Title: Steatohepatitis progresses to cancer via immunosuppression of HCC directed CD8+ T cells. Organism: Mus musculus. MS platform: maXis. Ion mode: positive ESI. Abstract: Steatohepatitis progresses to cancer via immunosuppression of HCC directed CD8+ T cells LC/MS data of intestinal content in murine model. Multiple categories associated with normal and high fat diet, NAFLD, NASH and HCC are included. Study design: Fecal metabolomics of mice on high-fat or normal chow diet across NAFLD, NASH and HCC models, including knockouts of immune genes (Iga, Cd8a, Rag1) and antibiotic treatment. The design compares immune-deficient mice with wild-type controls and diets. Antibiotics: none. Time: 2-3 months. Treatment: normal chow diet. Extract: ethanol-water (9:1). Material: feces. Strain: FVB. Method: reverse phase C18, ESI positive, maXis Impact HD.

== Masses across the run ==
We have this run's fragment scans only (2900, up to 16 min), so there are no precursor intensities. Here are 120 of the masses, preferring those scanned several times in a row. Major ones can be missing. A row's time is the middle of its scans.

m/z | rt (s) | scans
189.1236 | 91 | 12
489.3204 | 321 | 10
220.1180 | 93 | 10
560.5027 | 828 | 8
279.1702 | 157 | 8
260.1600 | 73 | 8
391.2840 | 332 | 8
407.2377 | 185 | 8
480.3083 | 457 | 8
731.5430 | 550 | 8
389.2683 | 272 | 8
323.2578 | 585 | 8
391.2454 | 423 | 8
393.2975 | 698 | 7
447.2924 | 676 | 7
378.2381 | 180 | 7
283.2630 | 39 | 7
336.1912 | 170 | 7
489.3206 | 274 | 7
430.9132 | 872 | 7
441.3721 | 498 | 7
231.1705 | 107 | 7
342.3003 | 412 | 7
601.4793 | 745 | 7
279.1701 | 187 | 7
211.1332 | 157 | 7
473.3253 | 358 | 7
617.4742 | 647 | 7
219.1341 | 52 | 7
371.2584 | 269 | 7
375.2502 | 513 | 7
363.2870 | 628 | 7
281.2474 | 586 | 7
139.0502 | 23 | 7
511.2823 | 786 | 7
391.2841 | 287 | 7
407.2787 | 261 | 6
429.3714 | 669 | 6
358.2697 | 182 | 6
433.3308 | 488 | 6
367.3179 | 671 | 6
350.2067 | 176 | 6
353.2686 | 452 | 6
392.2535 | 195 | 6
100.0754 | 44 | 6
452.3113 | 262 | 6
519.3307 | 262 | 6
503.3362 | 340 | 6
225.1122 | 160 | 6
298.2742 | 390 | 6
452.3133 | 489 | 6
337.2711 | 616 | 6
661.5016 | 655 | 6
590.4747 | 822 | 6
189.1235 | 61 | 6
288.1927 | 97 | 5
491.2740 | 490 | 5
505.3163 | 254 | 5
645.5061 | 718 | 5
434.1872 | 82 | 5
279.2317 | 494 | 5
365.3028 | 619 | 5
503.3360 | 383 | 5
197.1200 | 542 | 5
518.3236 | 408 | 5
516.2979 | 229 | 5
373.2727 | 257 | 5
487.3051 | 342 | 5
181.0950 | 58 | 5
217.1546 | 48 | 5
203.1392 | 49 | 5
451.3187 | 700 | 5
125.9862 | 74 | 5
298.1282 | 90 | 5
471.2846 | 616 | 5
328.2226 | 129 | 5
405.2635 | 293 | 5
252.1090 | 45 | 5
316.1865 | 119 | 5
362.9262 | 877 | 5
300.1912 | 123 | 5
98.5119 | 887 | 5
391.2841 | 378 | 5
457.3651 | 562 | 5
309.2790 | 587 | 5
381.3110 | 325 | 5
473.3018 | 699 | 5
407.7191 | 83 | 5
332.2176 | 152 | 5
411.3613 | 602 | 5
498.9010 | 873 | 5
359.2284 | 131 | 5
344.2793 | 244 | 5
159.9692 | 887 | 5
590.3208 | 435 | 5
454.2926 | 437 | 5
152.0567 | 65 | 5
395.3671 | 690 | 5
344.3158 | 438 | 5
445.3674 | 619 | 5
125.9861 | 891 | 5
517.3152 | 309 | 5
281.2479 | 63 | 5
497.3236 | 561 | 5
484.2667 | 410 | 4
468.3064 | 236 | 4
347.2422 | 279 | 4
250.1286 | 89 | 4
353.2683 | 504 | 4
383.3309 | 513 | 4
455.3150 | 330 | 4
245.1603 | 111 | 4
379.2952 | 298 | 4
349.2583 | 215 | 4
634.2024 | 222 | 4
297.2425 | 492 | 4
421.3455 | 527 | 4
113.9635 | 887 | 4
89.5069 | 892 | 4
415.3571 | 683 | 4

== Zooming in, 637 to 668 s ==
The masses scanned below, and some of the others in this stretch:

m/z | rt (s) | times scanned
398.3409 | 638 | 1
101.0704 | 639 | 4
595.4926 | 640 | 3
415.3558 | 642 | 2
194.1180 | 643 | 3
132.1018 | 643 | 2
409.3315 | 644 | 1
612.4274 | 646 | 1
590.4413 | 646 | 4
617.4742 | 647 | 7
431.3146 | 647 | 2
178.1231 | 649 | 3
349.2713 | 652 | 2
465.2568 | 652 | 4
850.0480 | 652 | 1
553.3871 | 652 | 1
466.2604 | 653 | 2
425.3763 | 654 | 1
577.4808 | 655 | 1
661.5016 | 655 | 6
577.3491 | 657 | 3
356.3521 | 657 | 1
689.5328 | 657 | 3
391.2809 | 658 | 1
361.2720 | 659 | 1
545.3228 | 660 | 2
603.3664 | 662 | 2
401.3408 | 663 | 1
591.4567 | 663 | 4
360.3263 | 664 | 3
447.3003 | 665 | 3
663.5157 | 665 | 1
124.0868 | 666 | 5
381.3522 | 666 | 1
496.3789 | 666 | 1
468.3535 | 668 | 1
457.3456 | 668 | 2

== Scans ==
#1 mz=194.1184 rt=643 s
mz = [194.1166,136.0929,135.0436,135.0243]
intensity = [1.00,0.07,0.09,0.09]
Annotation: The ion is C11H16NO2+. This scan alone may not settle the call.

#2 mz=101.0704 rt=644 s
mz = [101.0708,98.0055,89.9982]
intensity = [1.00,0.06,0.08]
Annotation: Best ion formula, uncertain: C4H9N2O+. This scan alone may not settle the call.

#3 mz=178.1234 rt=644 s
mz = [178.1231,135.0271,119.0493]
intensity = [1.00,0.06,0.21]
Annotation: Best ion formula, uncertain: C11H16NO+. This scan alone may not settle the call. Estimated probability 0.86.
Peak assignments:
m/z 178.1231 C11H16NO+ precursor
m/z 119.0493 C8H7O+ (loss of C3H9N)

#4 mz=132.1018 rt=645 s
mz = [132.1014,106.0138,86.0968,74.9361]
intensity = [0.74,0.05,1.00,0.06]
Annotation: Likely formula C6H13NO2 ([M+H]+, ion C6H14NO2+). Estimated probability 0.95. Class: Carboxylic acids and derivatives.
Peak assignments:
m/z 132.1014 C6H14NO2+ precursor
m/z 86.0968 C5H12N+ (loss of CH2O2)

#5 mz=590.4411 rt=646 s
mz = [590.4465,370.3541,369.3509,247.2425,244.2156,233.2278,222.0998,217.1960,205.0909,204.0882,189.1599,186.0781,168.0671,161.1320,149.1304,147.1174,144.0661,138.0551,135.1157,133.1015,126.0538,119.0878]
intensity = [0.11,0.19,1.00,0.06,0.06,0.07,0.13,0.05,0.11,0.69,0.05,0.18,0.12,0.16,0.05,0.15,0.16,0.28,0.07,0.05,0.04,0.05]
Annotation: By mass alone: 161.1320 C12H17+, 147.1174 C11H15+, 144.0661 C6H10NO3+, 138.0551 C7H8NO2+. No confident formula. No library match.

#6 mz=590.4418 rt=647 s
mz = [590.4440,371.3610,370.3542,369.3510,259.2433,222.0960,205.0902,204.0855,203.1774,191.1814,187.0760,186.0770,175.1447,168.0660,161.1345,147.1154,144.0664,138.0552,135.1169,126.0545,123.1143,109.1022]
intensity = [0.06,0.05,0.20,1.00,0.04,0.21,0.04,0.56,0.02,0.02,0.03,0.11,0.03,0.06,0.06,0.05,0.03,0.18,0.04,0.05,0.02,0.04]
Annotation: By mass alone: 168.0660 C8H10NO3+, 138.0552 C7H8NO2+. No confident formula. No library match.

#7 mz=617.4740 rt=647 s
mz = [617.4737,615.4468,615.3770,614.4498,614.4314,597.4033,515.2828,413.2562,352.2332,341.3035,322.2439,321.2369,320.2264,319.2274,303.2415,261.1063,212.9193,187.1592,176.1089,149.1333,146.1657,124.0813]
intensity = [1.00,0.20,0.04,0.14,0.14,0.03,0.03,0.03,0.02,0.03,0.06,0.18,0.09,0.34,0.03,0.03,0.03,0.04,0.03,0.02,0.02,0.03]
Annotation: Best ion formula, uncertain: C36H66NaO6+. This scan alone may not settle the call.

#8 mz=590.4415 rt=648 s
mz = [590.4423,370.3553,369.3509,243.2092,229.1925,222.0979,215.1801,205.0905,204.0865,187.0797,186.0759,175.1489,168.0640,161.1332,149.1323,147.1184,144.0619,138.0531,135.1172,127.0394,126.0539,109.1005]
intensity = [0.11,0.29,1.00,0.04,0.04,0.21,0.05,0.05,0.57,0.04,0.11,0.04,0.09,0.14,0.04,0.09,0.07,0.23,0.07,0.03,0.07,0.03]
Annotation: Tentatively CC(=O)NC1C(OC2CCC3(C)C(=CCC4C3CCC3(C)C(C(C)CCCC(C)C)CCC43)C2)OC(CO)C(O)C1O (C35H59NO6, [M+H]+). Estimated probability 0.70.
Peak assignments:
m/z 590.4423 C35H60NO6+ precursor
m/z 369.3509 C27H45+
m/z 222.0979 C8H16NO6+
m/z 215.1801 C16H23+
m/z 204.0865 C8H14NO5+
m/z 186.0759 C8H12NO4+
m/z 175.1489 C13H19+
m/z 161.1332 C12H17+
m/z 135.1172 C10H15+
Chance of each structure for C35H59NO6 [M+H]+:
CC(=O)NC1C(OC2CCC3(C)C(=CCC4C3CCC3(C)C(C(C)CCCC(C)C)CCC43)C2)OC(CO)C(O)C1O (70%)
none of these (30%)

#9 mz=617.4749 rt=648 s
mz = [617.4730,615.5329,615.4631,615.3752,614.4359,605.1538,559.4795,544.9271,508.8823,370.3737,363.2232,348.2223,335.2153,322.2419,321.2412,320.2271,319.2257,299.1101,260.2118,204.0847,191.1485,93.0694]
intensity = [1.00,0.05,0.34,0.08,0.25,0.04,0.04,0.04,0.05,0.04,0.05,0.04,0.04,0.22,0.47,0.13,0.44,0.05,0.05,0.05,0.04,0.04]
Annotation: Best ion formula, uncertain: C36H66NaO6+. This scan alone may not settle the call.

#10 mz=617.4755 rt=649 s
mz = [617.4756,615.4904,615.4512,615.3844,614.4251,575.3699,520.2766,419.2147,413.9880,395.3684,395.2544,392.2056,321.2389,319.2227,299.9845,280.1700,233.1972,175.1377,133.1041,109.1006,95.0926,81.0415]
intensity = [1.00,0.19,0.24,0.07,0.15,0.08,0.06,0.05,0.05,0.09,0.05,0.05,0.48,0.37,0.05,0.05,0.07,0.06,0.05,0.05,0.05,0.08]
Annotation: Best ion formula, uncertain: C36H66NaO6+.

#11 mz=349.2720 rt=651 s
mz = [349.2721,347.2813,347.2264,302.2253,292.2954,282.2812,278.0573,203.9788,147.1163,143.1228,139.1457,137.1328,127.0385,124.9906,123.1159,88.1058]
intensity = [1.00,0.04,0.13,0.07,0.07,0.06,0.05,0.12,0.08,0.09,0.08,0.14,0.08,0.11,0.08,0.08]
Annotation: Best ion formula, uncertain: C20H38NaO3+. Another ion of the same compound would help confirm this.

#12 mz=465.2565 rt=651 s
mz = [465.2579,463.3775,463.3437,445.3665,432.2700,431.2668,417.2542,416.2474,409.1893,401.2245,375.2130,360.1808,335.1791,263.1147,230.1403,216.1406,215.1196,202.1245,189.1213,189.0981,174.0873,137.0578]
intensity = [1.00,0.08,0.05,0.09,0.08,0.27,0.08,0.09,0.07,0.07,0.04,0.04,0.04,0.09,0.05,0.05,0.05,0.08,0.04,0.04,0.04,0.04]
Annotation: Losses from the precursor: CH4S to 417.2542. By mass alone: 174.0873 C6H12N3O3+. No confident formula. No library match.

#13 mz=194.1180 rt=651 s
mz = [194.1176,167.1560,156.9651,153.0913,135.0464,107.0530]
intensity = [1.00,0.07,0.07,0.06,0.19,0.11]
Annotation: Best ion formula, uncertain: C11H16NO2+.

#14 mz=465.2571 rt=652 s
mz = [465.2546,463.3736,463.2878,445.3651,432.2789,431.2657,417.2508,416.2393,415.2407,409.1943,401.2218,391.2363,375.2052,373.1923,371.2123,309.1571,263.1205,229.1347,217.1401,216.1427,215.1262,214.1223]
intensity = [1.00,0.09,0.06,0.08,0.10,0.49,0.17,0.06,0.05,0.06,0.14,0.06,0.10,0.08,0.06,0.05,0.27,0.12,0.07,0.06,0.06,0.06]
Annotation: Losses from the precursor: C4H8 to 409.1943. No confident formula. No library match.

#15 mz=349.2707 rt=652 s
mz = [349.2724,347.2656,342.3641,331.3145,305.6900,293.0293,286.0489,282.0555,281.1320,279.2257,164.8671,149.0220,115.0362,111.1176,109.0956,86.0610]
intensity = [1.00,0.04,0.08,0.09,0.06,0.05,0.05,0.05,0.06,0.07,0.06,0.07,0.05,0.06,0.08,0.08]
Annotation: Best ion formula, uncertain: C20H38NaO3+. Another ion of the same compound would help confirm this.

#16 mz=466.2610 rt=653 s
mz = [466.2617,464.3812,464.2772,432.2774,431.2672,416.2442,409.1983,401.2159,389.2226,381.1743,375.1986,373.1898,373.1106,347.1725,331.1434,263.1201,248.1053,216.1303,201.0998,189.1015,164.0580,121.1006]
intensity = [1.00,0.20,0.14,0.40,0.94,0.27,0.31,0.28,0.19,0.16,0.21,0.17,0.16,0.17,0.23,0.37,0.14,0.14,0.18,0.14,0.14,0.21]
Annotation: Losses from the precursor: C3H9NO2 to 375.1986. By mass alone: 121.1006 C9H13+. No confident formula. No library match.

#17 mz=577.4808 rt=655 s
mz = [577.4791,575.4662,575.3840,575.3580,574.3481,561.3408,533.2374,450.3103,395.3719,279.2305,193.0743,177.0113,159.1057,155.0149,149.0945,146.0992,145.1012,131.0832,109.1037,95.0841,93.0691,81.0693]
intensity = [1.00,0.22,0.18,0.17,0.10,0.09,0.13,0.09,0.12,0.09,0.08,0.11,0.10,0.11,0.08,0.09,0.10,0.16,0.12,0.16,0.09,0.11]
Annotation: Best ion formula, uncertain: C36H65O5+. This scan alone may not settle the call.

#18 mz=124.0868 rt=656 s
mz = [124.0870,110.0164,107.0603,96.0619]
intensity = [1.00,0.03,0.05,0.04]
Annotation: Likely formula C6H9N3 ([M+H]+, ion C6H10N3+).

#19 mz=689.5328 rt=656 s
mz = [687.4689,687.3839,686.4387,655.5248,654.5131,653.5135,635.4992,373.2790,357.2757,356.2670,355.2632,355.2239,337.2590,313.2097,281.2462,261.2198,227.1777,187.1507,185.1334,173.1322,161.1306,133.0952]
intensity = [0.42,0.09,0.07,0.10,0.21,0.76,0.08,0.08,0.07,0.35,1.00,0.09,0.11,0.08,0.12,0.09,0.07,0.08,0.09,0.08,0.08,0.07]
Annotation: The ion is C42H73O7+. This scan alone may not settle the call. Estimated probability 0.94.
Peak assignments:
m/z 653.5135 C42H69O5+ (loss of 2 H2O)
m/z 355.2632 C24H35O2+
m/z 337.2590 C17H37O6+
m/z 281.2462 C18H33O2+
m/z 185.1334 C14H17+
m/z 173.1322 C13H17+

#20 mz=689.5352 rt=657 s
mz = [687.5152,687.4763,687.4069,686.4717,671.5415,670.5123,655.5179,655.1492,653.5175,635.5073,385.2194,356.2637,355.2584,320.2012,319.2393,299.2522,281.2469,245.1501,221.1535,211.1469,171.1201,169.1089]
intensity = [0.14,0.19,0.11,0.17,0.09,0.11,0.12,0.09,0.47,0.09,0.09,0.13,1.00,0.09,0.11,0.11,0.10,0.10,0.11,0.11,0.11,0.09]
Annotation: The ion is C42H73O7+. This scan alone may not settle the call. Some main peaks are unassigned, so the spectrum may be mixed.

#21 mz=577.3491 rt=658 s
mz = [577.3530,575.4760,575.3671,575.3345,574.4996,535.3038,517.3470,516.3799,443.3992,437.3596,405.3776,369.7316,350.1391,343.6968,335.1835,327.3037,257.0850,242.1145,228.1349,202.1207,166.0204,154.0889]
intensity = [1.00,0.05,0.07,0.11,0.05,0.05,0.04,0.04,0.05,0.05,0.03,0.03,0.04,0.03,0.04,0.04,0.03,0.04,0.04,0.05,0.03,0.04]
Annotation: Best ion formula, uncertain: C34H50NaO6+. Another ion of the same compound would help confirm this.

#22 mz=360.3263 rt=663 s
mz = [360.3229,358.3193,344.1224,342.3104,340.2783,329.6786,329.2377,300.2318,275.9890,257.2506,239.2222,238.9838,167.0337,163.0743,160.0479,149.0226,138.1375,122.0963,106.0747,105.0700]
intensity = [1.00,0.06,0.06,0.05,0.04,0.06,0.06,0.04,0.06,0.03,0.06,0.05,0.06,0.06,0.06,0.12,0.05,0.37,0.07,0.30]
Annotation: By mass alone: 122.0963 C8H12N+, 105.0700 C8H9+. No confident formula. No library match.

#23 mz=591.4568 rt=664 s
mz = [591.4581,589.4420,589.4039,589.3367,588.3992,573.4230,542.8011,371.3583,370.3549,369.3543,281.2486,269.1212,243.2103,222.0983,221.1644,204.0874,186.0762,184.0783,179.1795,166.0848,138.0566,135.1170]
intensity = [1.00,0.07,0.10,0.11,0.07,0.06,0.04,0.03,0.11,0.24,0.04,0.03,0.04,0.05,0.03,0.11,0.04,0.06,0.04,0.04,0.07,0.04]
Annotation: By mass alone: 135.1170 C10H15+. No confident formula. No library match.

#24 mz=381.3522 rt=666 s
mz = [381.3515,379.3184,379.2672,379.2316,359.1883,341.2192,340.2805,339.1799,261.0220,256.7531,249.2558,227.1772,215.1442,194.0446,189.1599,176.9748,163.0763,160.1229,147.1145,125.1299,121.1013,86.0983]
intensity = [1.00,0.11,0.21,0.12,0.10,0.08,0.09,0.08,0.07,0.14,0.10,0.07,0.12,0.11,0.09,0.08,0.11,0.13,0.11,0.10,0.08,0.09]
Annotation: By mass alone: 121.1013 C9H13+. No confident formula. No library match.

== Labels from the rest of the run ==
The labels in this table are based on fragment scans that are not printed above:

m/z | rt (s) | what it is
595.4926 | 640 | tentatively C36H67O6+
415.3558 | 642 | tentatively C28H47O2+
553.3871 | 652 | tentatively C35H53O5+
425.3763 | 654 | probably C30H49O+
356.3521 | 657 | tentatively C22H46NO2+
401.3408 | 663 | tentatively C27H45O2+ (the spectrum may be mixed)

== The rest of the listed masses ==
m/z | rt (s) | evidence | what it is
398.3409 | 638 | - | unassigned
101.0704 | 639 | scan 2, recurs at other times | tentatively C4H9N2O+ (perhaps background, or a peak's tail)
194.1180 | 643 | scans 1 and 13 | probably C11H16NO2+
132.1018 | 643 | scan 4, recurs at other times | probably C6H13NO2 [M+H]+ (perhaps background, or a peak's tail)
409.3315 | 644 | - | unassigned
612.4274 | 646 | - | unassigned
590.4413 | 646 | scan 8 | tentatively CC(=O)NC1C(OC2CCC3(C)C(=CCC4C3CCC3(C)C(C(C)CCCC(C)C)CCC43)C2)OC(CO)C(O)C1O, C35H59NO6 [M+H]+
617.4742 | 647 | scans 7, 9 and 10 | tentatively C36H66NaO6+
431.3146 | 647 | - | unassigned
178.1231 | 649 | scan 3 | tentatively C11H16NO+
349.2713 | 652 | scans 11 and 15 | tentatively C20H38NaO3+
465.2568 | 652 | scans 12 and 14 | unassigned
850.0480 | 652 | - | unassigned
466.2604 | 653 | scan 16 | unassigned
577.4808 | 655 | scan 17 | tentatively C36H65O5+
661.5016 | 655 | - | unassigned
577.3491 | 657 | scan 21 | tentatively C34H50NaO6+
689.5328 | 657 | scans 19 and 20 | probably C42H73O7+
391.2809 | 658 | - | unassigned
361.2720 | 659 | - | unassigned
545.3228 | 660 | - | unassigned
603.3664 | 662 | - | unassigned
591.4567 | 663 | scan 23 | unassigned
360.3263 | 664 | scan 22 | unassigned
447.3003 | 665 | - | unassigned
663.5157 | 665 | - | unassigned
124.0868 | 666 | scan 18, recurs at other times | probably C6H9N3 [M+H]+ (perhaps background, or a peak's tail)
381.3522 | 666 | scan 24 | unassigned
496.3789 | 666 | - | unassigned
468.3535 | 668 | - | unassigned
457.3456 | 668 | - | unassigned